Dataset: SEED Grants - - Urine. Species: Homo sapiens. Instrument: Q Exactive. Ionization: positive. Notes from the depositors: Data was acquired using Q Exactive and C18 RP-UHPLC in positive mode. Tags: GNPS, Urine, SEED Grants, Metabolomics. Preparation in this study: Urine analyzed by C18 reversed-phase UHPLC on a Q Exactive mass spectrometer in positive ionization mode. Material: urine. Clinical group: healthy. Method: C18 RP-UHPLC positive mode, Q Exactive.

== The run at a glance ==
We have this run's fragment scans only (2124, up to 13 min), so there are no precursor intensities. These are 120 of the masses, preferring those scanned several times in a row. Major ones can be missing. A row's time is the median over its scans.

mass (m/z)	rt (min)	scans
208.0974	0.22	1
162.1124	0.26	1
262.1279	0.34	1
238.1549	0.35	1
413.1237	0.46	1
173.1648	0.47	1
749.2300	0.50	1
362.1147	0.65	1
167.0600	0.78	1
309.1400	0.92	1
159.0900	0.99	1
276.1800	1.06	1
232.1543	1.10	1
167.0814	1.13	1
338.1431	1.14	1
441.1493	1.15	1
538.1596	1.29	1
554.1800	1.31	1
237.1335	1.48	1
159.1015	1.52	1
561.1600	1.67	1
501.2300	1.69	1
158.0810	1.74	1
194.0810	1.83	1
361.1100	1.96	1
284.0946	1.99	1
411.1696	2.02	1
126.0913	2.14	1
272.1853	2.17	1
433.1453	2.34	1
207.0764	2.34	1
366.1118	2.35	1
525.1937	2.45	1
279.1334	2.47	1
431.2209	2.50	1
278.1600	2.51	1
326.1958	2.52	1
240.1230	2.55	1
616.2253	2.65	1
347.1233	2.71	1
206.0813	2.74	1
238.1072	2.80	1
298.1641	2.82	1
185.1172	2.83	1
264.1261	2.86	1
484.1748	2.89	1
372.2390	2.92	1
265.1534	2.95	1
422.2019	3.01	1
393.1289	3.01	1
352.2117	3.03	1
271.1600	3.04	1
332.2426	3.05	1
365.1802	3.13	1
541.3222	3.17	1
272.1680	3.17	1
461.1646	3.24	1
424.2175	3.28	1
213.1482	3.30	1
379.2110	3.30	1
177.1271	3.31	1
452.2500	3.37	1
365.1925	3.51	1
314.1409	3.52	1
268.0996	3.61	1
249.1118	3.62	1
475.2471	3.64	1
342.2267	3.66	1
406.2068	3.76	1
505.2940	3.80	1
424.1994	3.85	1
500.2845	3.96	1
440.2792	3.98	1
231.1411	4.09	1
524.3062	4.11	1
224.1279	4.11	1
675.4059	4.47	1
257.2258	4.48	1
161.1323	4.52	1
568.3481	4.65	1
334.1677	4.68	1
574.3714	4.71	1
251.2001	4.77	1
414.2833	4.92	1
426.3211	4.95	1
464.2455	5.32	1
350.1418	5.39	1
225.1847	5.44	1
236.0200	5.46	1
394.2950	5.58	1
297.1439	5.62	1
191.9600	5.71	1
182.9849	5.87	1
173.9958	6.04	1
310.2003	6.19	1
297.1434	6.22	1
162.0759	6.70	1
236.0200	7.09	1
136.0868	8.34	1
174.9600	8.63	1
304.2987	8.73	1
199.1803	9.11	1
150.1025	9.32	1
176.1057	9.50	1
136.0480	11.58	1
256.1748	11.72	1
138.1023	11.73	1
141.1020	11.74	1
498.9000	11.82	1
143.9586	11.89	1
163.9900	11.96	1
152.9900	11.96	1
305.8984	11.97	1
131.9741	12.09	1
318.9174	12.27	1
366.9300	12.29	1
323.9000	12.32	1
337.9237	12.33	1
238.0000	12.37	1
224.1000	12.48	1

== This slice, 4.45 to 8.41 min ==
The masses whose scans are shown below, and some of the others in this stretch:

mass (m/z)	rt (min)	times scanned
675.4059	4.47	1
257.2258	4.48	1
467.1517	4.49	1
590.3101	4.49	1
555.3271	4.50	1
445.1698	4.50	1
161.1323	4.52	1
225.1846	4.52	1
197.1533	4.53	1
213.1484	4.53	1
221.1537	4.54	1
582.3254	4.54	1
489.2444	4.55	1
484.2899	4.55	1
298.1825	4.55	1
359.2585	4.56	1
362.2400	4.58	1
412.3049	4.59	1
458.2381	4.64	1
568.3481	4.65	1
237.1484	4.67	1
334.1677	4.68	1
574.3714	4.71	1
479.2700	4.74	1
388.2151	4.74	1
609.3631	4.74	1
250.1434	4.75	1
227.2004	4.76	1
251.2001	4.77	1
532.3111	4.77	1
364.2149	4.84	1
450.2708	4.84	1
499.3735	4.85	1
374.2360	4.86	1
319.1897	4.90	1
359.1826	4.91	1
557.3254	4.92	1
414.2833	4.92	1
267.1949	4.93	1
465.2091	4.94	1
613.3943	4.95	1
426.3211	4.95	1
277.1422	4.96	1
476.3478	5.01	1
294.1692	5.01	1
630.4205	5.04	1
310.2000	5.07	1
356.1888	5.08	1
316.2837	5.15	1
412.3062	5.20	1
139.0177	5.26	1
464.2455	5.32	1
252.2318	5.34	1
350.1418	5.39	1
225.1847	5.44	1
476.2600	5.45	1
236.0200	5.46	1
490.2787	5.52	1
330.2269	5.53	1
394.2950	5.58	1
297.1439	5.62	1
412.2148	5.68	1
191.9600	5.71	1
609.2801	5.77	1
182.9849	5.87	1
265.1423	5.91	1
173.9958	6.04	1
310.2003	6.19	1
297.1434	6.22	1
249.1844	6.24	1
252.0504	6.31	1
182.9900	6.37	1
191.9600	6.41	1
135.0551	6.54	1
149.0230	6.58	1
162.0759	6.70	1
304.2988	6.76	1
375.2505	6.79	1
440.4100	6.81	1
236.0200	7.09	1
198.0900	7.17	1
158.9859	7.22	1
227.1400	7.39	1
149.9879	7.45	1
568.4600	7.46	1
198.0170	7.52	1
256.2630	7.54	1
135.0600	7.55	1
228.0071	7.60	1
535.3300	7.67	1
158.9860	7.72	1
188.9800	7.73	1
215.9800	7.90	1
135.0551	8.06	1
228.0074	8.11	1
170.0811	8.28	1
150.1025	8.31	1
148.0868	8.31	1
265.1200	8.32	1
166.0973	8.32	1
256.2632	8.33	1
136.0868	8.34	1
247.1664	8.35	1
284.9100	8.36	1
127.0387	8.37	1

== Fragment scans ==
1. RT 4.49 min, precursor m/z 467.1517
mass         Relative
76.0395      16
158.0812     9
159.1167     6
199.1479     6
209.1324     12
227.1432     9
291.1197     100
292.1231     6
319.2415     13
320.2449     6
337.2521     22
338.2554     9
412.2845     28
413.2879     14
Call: Likely formula C20H28O11 ([M+Na]+, ion C20H28NaO11+). (p = 0.83).
Ranked candidates for C20H28O11 [M+Na]+:
  CC12CCC(C(=O)OC3OC(C(=O)O)C(O)C(O)C3O)C(CCC(=O)O)C1CCC2=O, p=24%
  not listed, p=76%
Annotated peaks:
  m/z 159.1167 C12H15+
  m/z 199.1479 C15H19+
  m/z 209.1324 C16H17+
  m/z 227.1432 C16H19O+
  m/z 291.1197 C14H20NaO5+

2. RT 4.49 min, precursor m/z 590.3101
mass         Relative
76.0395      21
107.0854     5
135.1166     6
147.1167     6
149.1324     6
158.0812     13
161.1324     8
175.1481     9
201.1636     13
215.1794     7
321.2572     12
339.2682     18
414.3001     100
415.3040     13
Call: Small ions: 161.1324 C12H17+, 158.0812 C7H12NO3+, 149.1324 C11H17+, 147.1167 C11H15+, 135.1166 C10H15+, 76.0395 C2H6NO2+. Ranked ion formulas (unconfirmed): C35H44NO7+ 0.47; C28H49NO10P+ 0.18; C27H48N3O9S+ 0.11. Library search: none.

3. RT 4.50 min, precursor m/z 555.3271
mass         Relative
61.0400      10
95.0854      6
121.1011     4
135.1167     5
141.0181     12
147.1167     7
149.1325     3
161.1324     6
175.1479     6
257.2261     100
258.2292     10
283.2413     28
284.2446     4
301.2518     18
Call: Small ions: 161.1324 C12H17+, 147.1167 C11H15+, 135.1167 C10H15+, 95.0854 C7H11+. Ranked ion formulas (unconfirmed): C28H47N2O9+ 0.35. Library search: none.

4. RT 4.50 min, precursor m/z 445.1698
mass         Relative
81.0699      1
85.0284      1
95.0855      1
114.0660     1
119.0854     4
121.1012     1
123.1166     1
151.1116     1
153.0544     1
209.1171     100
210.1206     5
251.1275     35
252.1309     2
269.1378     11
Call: Comes out with scan 1, and the two masses fit one molecule, C20H28O11, as [M+Na]+ there and [M+H]+ here. So this ion is probably C20H29O11+.
Ranked candidates for C20H28O11 [M+H]+:
  CCCCCc1oc(CCC(=O)OC2OC(C(=O)O)C(O)C(O)C2O)c(C(=O)O)c1C (in silico), p=11%
  not listed, p=89%
Annotated peaks:
  m/z 209.1171 C12H17O3+
  m/z 251.1275 C14H19O4+
  m/z 269.1378 C14H21O5+

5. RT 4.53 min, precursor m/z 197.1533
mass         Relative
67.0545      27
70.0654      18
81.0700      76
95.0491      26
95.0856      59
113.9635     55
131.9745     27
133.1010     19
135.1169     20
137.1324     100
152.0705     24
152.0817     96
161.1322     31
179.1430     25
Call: Mass differences fit H2O to 179.1430, 2 H2O to 161.1322, C2H4O2 to 137.1324. Small ions: 137.1324 C10H17+, 135.1169 C10H15+, 95.0856 C7H11+, 81.0700 C6H9+, 67.0545 C5H7+. No formula scored well. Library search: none.

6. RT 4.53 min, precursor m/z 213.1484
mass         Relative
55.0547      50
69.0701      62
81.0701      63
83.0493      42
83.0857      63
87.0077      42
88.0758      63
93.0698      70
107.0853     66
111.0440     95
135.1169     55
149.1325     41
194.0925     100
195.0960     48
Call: Mass differences fit CH2O2 + H2O to 149.1325. Small ions: 149.1325 C11H17+, 135.1169 C10H15+, 107.0853 C8H11+, 93.0698 C7H9+, 87.0077 C3H3O3+, 83.0857 C6H11+, 83.0493 C5H7O+, 81.0701 C6H9+, 69.0701 C5H9+, 55.0547 C4H7+. No formula scored well. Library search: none.

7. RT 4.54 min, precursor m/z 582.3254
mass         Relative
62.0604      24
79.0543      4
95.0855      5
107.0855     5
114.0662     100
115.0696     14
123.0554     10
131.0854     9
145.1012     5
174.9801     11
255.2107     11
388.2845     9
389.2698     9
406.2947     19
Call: Mass differences fit C6H8O6 to 406.2947. Small ions: 145.1012 C11H13+, 131.0854 C10H11+, 123.0554 C6H7N2O+, 107.0855 C8H11+, 62.0604 C2H8NO+. No formula scored well. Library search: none.

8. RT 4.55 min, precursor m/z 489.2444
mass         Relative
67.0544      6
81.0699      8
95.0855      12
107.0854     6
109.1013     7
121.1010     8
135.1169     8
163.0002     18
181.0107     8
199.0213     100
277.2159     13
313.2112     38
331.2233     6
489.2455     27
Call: [M+Na]+ of C25H38O8: Androsterone glucuronide, CC12CCC3C(CCC4CC(OC5OC(C(=O)O)C(O)C(O)C5O)CCC43C)C1CCC2=O, or an isomer much like it. (p = 0.97). Class: Steroids and steroid derivatives.
Ranked candidates for C25H38O8 [M+Na]+:
  Androsterone glucuronide, CC12CCC3C(CCC4CC(OC5OC(C(=O)O)C(O)C(O)C5O)CCC43C)C1CCC2=O, p=49%
  5alpha-dihydrotestosterone 17-O-(beta-glucuronate), CC12CCC(=O)CC1CCC1C2CCC2(C)C(OC3OC(C(=O)O)C(O)C(O)C3O)CCC12, p=5%
  not listed, p=46%
Annotated peaks:
  m/z 67.0544 C5H7+
  m/z 81.0699 C6H9+
  m/z 95.0855 C7H11+
  m/z 107.0854 C8H11+
  m/z 109.1013 C8H13+
  m/z 121.1010 C9H13+
  m/z 135.1169 C10H15+
  m/z 163.0002 C6H4NaO4+
  m/z 181.0107 C6H6NaO5+
  m/z 199.0213 C6H8NaO6+
  m/z 277.2159 C18H29O2+
  m/z 331.2233 C19H32NaO3+
  m/z 489.2455 C25H38NaO8+ precursor

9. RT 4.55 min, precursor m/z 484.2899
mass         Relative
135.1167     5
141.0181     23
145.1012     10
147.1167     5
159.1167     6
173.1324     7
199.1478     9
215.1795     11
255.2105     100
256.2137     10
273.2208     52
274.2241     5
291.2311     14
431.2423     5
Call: Elutes with scan 8, and the two masses fit one molecule, C25H38O8, as [M+Na]+ there and [M+NH4]+ here. Likely Androsterone glucuronide, CC12CCC3C(CCC4CC(OC5OC(C(=O)O)C(O)C(O)C5O)CCC43C)C1CCC2=O or a close isomer (C25H38O8, [M+NH4]+). (p = 0.75). Class: Steroids and steroid derivatives.
Annotated peaks:
  m/z 135.1167 C10H15+
  m/z 141.0181 C6H5O4+
  m/z 145.1012 C11H13+
  m/z 147.1167 C11H15+
  m/z 159.1167 C12H15+
  m/z 173.1324 C13H17+
  m/z 199.1478 C15H19+
  m/z 215.1795 C16H23+
  m/z 255.2105 C19H27+
  m/z 273.2208 C19H29O+
  m/z 291.2311 C19H31O2+
  m/z 431.2423 C25H35O6+

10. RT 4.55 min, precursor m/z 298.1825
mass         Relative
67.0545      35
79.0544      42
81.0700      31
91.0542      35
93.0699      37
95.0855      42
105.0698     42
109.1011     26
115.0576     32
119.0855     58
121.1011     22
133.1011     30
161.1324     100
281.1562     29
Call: The ion is best explained as C16H28NO2S+.
Annotated peaks:
  m/z 67.0545 C5H7+
  m/z 79.0544 C6H7+
  m/z 81.0700 C6H9+
  m/z 91.0542 C7H7+
  m/z 93.0699 C7H9+
  m/z 95.0855 C7H11+
  m/z 105.0698 C8H9+
  m/z 109.1011 C8H13+
  m/z 115.0576 C6H11S+
  m/z 119.0855 C9H11+
  m/z 121.1011 C9H13+
  m/z 133.1011 C10H13+
  m/z 161.1324 C12H17+
  m/z 281.1562 C16H25O2S+

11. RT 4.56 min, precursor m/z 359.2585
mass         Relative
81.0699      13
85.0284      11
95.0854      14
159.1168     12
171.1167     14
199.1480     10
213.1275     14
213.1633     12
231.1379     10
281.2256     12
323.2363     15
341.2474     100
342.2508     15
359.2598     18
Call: Ion formula C23H35O3+; adduct and structure open. (p = 1.00).
Annotated peaks:
  m/z 81.0699 C6H9+
  m/z 85.0284 C4H5O2+
  m/z 95.0854 C7H11+
  m/z 159.1168 C12H15+
  m/z 171.1167 C13H15+
  m/z 199.1480 C15H19+
  m/z 213.1275 C15H17O+
  m/z 213.1633 C16H21+
  m/z 231.1379 C15H19O2+
  m/z 281.2256 C21H29+
  m/z 323.2363 C23H31O+
  m/z 341.2474 C23H33O2+
  m/z 359.2598 C23H35O3+ precursor

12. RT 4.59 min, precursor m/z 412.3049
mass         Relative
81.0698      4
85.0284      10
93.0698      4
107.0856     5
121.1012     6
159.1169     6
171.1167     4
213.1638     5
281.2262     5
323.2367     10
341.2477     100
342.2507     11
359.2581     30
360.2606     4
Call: Tentatively Norcholic acid, CC(CC(=O)O)C1CCC2C3C(O)CC4CC(O)CCC4(C)C3CC(O)C12C (C23H38O5, [M+NH4]+). (p = 0.53). Class: Steroids and steroid derivatives.
Ranked candidates for C23H38O5 [M+NH4]+:
  Norcholic acid, CC(CC(=O)O)C1CCC2C3C(O)CC4CC(O)CCC4(C)C3CC(O)C12C, p=53%
  CC(CCC(=O)O)C1CCC2C1C(O)CC1C2C(O)CC2CC(O)CCC21C, p=8%
  CC(CCC(=O)O)C1CCC2C3C(O)CC4CC(O)CCC4C3CC(O)C12C, p=5%
  Noravicholic acid, CC(CC(=O)O)C1C(O)CC2C3C(O)CC4CC(O)CCC4(C)C3CCC21C, p=4%
  CC(CCC(=O)O)C1C(O)CC2C1CCC1C2C(O)CC2CC(O)CCC21C, p=4%
  not listed, p=26%
Annotated peaks:
  m/z 81.0698 C6H9+
  m/z 85.0284 C4H5O2+
  m/z 93.0698 C7H9+
  m/z 107.0856 C8H11+
  m/z 121.1012 C9H13+
  m/z 159.1169 C12H15+
  m/z 171.1167 C13H15+
  m/z 213.1638 C16H21+
  m/z 281.2262 C21H29+
  m/z 323.2367 C23H31O+
  m/z 341.2477 C23H33O2+
  m/z 359.2581 C23H35O3+

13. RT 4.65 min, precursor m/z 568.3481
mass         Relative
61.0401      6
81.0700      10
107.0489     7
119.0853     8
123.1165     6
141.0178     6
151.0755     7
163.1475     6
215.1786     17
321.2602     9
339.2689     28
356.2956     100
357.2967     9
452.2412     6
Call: Likely formula C30H49NO9 ([M+H]+, ion C30H50NO9+). (p = 0.85). Class: Steroids and steroid derivatives.
Ranked candidates for C30H49NO9 [M+H]+:
  CC(CCC(N)=O)C1CCC2C3CCC4CC(OC5OC(C(=O)O)C(O)C(O)C5O)CCC4(C)C3CC(O)C12C (in silico), p=16%
  not listed, p=84%
Annotated peaks:
  m/z 81.0700 C6H9+
  m/z 107.0489 C7H7O+
  m/z 119.0853 C9H11+
  m/z 123.1165 C9H15+
  m/z 141.0178 C6H5O4+
  m/z 151.0755 C9H11O2+
  m/z 163.1475 C12H19+
  m/z 215.1786 C16H23+
  m/z 339.2689 C24H35O+
  m/z 356.2956 C24H38NO+
  m/z 452.2412 C27H34NO5+

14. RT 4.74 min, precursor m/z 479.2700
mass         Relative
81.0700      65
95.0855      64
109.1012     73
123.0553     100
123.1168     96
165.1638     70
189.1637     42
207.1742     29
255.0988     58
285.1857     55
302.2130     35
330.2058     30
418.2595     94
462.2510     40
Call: Small ions: 165.1638 C12H21+, 123.1168 C9H15+, 123.0553 C6H7N2O+, 109.1012 C8H13+, 95.0855 C7H11+, 81.0700 C6H9+. No formula scored well. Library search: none.

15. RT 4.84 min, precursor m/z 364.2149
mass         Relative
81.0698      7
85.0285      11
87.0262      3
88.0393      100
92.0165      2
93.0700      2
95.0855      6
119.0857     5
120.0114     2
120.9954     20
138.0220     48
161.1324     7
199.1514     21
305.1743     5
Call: Likely formula C17H33NO5S ([M+H]+, ion C17H34NO5S+). (p = 0.86).
Annotated peaks:
  m/z 81.0698 C6H9+
  m/z 85.0285 C4H5O2+
  m/z 88.0393 C3H6NO2+
  m/z 95.0855 C7H11+
  m/z 119.0857 C9H11+
  m/z 120.9954 C3H5O3S+
  m/z 138.0220 C3H8NO3S+
  m/z 161.1324 C12H17+
  m/z 199.1514 C12H23S+

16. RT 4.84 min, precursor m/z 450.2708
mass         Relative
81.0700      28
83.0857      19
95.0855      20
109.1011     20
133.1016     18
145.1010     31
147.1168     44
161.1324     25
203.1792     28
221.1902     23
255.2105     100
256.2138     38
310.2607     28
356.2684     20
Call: Small ions: 161.1324 C12H17+, 147.1168 C11H15+, 145.1010 C11H13+, 133.1016 C10H13+, 109.1011 C8H13+, 95.0855 C7H11+, 83.0857 C6H11+, 81.0700 C6H9+. No formula scored well. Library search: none.

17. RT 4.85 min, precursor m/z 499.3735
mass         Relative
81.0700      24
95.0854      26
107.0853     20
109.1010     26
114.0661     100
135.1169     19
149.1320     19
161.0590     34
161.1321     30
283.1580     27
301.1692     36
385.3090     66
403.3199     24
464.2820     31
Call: Small ions: 161.1321 C12H17+, 149.1320 C11H17+, 135.1169 C10H15+, 114.0661 C4H8N3O+, 109.1010 C8H13+, 107.0853 C8H11+, 95.0854 C7H11+, 81.0700 C6H9+. No formula scored well. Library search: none.

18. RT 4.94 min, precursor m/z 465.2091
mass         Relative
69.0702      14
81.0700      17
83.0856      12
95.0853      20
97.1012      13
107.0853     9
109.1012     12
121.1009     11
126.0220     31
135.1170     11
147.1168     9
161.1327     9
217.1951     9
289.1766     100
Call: Likely formula C22H34O9 ([M+Na]+, ion C22H34NaO9+). This ion alone may not settle the call. (p = 0.80).
Annotated peaks:
  m/z 69.0702 C5H9+
  m/z 81.0700 C6H9+
  m/z 83.0856 C6H11+
  m/z 95.0853 C7H11+
  m/z 97.1012 C7H13+
  m/z 107.0853 C8H11+
  m/z 109.1012 C8H13+
  m/z 121.1009 C9H13+
  m/z 135.1170 C10H15+
  m/z 147.1168 C11H15+
  m/z 161.1327 C12H17+
  m/z 217.1951 C16H25+
  m/z 289.1766 C16H26NaO3+

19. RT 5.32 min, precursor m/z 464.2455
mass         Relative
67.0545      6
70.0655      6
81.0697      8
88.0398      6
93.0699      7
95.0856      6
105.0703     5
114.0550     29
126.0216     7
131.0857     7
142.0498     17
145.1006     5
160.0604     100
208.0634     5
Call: Ranked ion formulas (unconfirmed): C25H38NO5S+ 0.85. If C25H38NO5S+: peaks explained: 208.0634 C7H14NO4S+, 160.0604 C6H10NO4+, 145.1006 C11H13+, 142.0498 C6H8NO3+, 131.0857 C10H11+, 126.0216 C2H8NO3S+, 114.0550 C5H8NO2+, 105.0703 C8H9+, 95.0856 C7H11+, 93.0699 C7H9+, 88.0398 C3H6NO2+, 81.0697 C6H9+, 70.0655 C4H8N+, 67.0545 C5H7+. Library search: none.

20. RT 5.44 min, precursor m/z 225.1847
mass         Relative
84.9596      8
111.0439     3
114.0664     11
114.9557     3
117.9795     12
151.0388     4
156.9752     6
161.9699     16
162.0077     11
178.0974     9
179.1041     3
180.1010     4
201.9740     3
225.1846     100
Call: Tentative composition C14H25O2+.

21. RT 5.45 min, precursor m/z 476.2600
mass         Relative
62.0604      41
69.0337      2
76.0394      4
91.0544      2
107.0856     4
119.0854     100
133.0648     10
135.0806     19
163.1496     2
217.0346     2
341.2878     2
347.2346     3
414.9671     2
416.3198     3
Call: Small ions: 135.0806 C9H11O+, 119.0854 C9H11+, 62.0604 C2H8NO+. Ranked ion formulas (unconfirmed): C21H38N3O9+ 0.25. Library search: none.

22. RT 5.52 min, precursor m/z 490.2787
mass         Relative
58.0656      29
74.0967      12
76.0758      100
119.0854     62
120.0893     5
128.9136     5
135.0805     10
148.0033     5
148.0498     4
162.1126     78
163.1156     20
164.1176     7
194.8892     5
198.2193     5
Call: Small ions: 162.1126 C7H16NO3+, 135.0805 C9H11O+, 119.0854 C9H11+, 76.0758 C3H10NO+, 74.0967 C4H12N+, 58.0656 C3H8N+. No formula scored well. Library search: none.

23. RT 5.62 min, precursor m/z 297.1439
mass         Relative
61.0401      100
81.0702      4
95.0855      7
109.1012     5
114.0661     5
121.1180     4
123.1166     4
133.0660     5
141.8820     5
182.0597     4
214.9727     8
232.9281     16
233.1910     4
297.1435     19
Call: Tentative composition C14H21N2O5+. The call may need more than this one scan. (p = 0.52).
Annotated peaks:
  m/z 81.0702 C6H9+
  m/z 95.0855 C7H11+
  m/z 109.1012 C8H13+
  m/z 123.1166 C9H15+
  m/z 182.0597 C12H8NO+
  m/z 297.1435 C14H21N2O5+ precursor

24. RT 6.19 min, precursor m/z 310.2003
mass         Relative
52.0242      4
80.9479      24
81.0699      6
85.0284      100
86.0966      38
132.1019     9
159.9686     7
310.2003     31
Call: Ion formula C17H28NO4+; adduct and structure open. (p = 0.98). Class: Fatty Acyls.
Annotated peaks:
  m/z 81.0699 C6H9+
  m/z 85.0284 C4H5O2+
  m/z 86.0966 C5H12N+
  m/z 132.1019 C6H14NO2+
  m/z 310.2003 C17H28NO4+ precursor

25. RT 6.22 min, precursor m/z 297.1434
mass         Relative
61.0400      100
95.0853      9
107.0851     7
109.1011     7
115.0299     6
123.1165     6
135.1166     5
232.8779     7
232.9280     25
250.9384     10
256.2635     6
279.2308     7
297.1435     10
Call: Tentative composition C14H21N2O5+. The call may need more than this one scan. (p = 0.59).
Annotated peaks:
  m/z 95.0853 C7H11+
  m/z 107.0851 C8H11+
  m/z 109.1011 C8H13+
  m/z 123.1165 C9H15+
  m/z 135.1166 C10H15+
  m/z 297.1435 C14H21N2O5+ precursor

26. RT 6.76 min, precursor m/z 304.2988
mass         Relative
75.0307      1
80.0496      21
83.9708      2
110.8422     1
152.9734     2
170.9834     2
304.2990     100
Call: Ion formula C21H38N+; adduct and structure open. (p = 1.00).
Annotated peaks:
  m/z 80.0496 C5H6N+
  m/z 304.2990 C21H38N+ precursor

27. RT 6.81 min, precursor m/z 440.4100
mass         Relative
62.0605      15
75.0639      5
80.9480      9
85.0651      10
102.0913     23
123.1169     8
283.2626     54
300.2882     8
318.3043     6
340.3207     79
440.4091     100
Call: Likely formula C27H53NO3 ([M+H]+, ion C27H54NO3+). (p = 0.97).
Ranked candidates for C27H53NO3 [M+H]+:
  CCCCCCCCCCCCCCCC(=O)OCCN1C(C)(C)CC(O)CC1(C)C (in silico), p=20%
  not listed, p=80%
Annotated peaks:
  m/z 62.0605 C2H8NO+
  m/z 85.0651 C5H9O+
  m/z 102.0913 C5H12NO+
  m/z 123.1169 C9H15+
  m/z 283.2626 C18H35O2+
  m/z 300.2882 C18H38NO2+
  m/z 340.3207 C21H42NO2+
  m/z 440.4091 C27H54NO3+ precursor

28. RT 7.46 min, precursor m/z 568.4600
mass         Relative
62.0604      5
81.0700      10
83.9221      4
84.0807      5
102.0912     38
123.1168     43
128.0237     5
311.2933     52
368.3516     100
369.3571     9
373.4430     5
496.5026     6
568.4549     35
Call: Likely formula C33H61NO6 ([M+H]+, ion C33H62NO6+). (p = 0.96).
Ranked candidates for C33H61NO6 [M+H]+:
  CCCCCCCCCCCCCCCCCC(=O)OCCN1C(C)(C)CC(OC(=O)CCC(=O)O)CC1(C)C (in silico), p=22%
  not listed, p=78%
Annotated peaks:
  m/z 62.0604 C2H8NO+
  m/z 81.0700 C6H9+
  m/z 84.0807 C5H10N+
  m/z 102.0912 C5H12NO+
  m/z 123.1168 C9H15+
  m/z 311.2933 C20H39O2+
  m/z 368.3516 C23H46NO2+
  m/z 568.4549 C33H62NO6+ precursor

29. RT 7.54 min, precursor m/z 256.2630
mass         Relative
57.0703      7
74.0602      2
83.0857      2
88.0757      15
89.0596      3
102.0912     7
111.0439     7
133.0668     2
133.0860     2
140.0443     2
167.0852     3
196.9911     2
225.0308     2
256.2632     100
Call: Likely formula C16H33NO ([M+H]+, ion C16H34NO+). (p = 0.92).
Ranked candidates for C16H33NO [M+H]+:
  Palmitamide, CCCCCCCCCCCCCCCC(N)=O, p=39%
  not listed, p=61%
Annotated peaks:
  m/z 57.0703 C4H9+
  m/z 74.0602 C3H8NO+
  m/z 83.0857 C6H11+
  m/z 88.0757 C4H10NO+
  m/z 102.0912 C5H12NO+
  m/z 256.2632 C16H34NO+ precursor

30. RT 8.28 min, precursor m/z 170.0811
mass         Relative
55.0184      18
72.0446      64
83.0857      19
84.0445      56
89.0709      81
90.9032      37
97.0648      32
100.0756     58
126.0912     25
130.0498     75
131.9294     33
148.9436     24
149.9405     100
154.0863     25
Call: Ion formula C8H12NO3+; adduct and structure open. A better scan would help confirm this. (p = 0.98).
Annotated peaks:
  m/z 55.0184 C3H3O+
  m/z 72.0446 C3H6NO+
  m/z 83.0857 C6H11+
  m/z 84.0445 C4H6NO+
  m/z 97.0648 C6H9O+
  m/z 100.0756 C5H10NO+
  m/z 126.0912 C7H12NO+
  m/z 130.0498 C5H8NO3+

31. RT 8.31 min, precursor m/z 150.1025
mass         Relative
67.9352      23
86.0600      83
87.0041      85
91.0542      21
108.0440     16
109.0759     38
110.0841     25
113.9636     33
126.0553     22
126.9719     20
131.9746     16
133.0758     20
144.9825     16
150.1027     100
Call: Tentative composition C8H12N3+.

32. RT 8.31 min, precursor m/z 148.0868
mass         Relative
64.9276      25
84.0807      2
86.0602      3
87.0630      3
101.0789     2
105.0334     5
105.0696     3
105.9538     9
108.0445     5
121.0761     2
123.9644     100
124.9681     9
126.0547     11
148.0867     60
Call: Ion formula C8H10N3+; adduct and structure open. This ion alone may not settle the call. Some main peaks are unassigned, so the spectrum may be mixed.

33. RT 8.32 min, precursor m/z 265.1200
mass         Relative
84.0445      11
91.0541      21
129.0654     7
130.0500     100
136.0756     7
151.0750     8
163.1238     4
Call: Tentatively Phenylacetylglutamine, NC(=O)CCC(NC(=O)Cc1ccccc1)C(=O)O (C13H16N2O4, [M+H]+). (p = 0.57). Class: Carboxylic acids and derivatives.
Ranked candidates for C13H16N2O4 [M+H]+:
  Phenylacetylglutamine, NC(=O)CCC(NC(=O)Cc1ccccc1)C(=O)O, p=57%
  not listed, p=43%
Annotated peaks:
  m/z 84.0445 C4H6NO+
  m/z 91.0541 C7H7+
  m/z 129.0654 C5H9N2O2+
  m/z 130.0500 C5H8NO3+
  m/z 136.0756 C8H10NO+
  m/z 151.0750 C9H11O2+
  m/z 163.1238 C10H15N2+

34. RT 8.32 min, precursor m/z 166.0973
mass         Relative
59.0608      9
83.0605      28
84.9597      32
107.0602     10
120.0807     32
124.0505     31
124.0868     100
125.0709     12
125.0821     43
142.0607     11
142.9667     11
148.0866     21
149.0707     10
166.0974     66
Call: Likely formula C8H11N3O ([M+H]+, ion C8H12N3O+). (p = 0.84).
Ranked candidates for C8H11N3O [M+H]+:
  CC(=O)Nc1cc(C)cc(N)n1 (in silico), p=5%
  CC(=O)Nc1c(N)cccc1N (in silico), p=4%
  CC(=O)Nc1ccc(C)c(N)n1 (in silico), p=3%
  not listed, p=88%
Annotated peaks:
  m/z 59.0608 C2H7N2+
  m/z 83.0605 C4H7N2+
  m/z 107.0602 C6H7N2+
  m/z 124.0505 C5H6N3O+
  m/z 124.0868 C6H10N3+
  m/z 125.0709 C6H9N2O+
  m/z 148.0866 C8H10N3+
  m/z 149.0707 C8H9N2O+
  m/z 166.0974 C8H12N3O+ precursor

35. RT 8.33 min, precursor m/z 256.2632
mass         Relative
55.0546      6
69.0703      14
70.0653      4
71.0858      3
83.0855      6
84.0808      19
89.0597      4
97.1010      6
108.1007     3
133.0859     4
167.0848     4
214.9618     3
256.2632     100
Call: Tentative composition C16H34NO+. (p = 0.51).
Annotated peaks:
  m/z 55.0546 C4H7+
  m/z 69.0703 C5H9+
  m/z 70.0653 C4H8N+
  m/z 71.0858 C5H11+
  m/z 83.0855 C6H11+
  m/z 84.0808 C5H10N+
  m/z 97.1010 C7H13+
  m/z 256.2632 C16H34NO+ precursor

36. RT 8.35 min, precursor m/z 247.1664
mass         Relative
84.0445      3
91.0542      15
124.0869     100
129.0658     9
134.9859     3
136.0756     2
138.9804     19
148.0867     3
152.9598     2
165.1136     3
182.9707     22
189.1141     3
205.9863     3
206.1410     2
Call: Likely formula C6H9N3 ([2M+H]+, ion C12H19N6+). This ion alone may not settle the call. (p = 0.77).
Annotated peaks:
  m/z 91.0542 C7H7+
  m/z 124.0869 C6H10N3+

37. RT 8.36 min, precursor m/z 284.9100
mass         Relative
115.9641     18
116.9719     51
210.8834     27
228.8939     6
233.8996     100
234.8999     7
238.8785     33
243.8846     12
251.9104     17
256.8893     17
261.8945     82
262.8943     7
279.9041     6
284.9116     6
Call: Reads as inorganic or metal-containing ion. (p = 0.80)

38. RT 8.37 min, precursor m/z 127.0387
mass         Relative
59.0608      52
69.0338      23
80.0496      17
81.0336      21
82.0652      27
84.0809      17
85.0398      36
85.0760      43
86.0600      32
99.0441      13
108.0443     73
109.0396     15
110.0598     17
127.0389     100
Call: Mass differences fit CO to 99.0441, CH2O2 to 81.0336. Small ions: 99.0441 C5H7O2+, 85.0398 C3H5N2O+, 81.0336 C5H5O+, 69.0338 C4H5O+. No formula scored well. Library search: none.

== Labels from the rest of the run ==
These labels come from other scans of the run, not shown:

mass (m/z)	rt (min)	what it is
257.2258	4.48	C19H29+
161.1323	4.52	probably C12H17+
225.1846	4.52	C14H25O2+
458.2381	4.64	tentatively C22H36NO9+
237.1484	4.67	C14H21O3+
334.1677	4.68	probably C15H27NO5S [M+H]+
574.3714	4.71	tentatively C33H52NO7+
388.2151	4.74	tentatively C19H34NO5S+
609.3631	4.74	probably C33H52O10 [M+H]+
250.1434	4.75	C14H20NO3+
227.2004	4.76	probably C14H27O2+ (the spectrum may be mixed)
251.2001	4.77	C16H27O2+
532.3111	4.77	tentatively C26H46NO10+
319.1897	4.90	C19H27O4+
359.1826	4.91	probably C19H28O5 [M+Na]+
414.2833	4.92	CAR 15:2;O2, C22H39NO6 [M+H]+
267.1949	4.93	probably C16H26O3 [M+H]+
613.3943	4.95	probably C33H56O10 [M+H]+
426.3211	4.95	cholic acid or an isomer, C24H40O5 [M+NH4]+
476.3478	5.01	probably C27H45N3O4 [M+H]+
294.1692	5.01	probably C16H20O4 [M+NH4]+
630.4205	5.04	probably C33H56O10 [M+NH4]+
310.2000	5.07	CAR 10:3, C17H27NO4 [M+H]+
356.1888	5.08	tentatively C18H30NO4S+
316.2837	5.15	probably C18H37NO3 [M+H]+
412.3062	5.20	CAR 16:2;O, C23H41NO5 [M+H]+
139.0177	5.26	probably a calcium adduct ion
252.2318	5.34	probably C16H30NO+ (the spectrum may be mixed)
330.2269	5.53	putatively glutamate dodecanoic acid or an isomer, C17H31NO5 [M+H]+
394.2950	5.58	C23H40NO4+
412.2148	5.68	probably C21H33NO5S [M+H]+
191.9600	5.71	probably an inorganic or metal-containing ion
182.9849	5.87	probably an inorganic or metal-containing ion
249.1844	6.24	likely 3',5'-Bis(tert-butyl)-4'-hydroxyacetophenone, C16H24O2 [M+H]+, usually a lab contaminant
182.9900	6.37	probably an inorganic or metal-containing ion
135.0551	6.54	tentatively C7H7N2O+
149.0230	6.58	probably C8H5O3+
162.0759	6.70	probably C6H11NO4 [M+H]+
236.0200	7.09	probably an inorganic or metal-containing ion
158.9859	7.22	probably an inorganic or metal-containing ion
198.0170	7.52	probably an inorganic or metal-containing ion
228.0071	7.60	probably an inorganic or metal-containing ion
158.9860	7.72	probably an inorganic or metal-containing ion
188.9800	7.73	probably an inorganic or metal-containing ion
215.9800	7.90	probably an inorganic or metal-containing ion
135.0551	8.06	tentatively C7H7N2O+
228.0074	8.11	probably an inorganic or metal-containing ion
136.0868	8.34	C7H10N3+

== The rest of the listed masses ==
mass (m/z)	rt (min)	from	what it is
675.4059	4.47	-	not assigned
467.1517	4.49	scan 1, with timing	probably [M+Na]+ of the molecule that gives 445.1698 (C20H28O11)
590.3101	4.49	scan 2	not assigned
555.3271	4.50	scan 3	not assigned
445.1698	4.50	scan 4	probably C20H28O11 [M+H]+
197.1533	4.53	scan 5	not assigned
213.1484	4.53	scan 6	not assigned
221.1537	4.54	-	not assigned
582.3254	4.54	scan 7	not assigned
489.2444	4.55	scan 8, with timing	probably [M+Na]+ of the molecule that gives 484.2899 (likely Androsterone glucuronide or an isomer)
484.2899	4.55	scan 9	likely Androsterone glucuronide or an isomer, C25H38O8 [M+NH4]+
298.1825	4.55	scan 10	C16H28NO2S+
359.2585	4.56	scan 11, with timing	probably [M+H-2H2O]+ of the molecule that gives 412.3049 (tentatively Norcholic acid)
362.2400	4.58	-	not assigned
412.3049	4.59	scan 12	tentatively Norcholic acid, C23H38O5 [M+NH4]+
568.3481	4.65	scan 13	probably C30H49NO9 [M+H]+
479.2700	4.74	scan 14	not assigned
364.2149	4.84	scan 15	probably C17H33NO5S [M+H]+
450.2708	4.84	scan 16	not assigned
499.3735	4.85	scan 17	not assigned
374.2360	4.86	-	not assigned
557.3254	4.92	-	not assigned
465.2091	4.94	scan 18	probably C22H34O9 [M+Na]+
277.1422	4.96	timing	probably [M+H]+ of the molecule that gives 294.1692 (C16H20O4)
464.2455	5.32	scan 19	not assigned
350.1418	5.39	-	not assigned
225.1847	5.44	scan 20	tentatively C14H25O2+
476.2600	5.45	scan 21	not assigned
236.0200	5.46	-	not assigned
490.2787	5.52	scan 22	not assigned
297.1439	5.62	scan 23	tentatively C14H21N2O5+
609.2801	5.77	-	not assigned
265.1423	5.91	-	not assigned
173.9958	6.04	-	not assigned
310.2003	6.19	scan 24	C17H28NO4+
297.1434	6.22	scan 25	tentatively C14H21N2O5+
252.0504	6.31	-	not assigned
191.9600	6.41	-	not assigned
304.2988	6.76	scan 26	C21H38N+
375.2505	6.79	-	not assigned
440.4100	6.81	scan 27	probably C27H53NO3 [M+H]+
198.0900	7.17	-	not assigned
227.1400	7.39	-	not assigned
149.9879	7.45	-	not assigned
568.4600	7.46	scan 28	probably C33H61NO6 [M+H]+
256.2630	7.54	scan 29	probably C16H33NO [M+H]+
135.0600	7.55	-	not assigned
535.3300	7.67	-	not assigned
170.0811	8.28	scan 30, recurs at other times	probably C8H12NO3+ (perhaps background, or a peak's tail)
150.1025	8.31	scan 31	tentatively C8H12N3+
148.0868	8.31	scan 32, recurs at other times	probably C8H10N3+ (the spectrum may be mixed) (perhaps background, or a peak's tail)
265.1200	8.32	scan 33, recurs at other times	tentatively Phenylacetylglutamine, C13H16N2O4 [M+H]+ (perhaps background, or a peak's tail)
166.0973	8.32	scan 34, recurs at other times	probably C8H11N3O [M+H]+ (perhaps background, or a peak's tail)
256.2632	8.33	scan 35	tentatively C16H34NO+
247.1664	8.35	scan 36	probably C6H9N3 [2M+H]+
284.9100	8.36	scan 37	probably an inorganic or metal-containing ion
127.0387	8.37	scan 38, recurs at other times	not assigned (perhaps background, or a peak's tail)

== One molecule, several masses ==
- At 4.50 min, 2 masses probably come from one molecule, C20H28O11: 445.1698 [M+H]+ and 467.1517 [M+Na]+.
- At 4.55 min, 2 masses probably come from one molecule, likely Androsterone glucuronide or an isomer (C25H38O8): 484.2899 [M+NH4]+ and 489.2444 [M+Na]+.
- At 4.59 min, 2 masses probably come from one molecule, tentatively Norcholic acid (C23H38O5): 412.3049 [M+NH4]+ and 359.2585 [M+H-2H2O]+.
- At 5.01 min, 2 masses probably come from one molecule, C16H20O4: 294.1692 [M+NH4]+ and 277.1422 [M+H]+.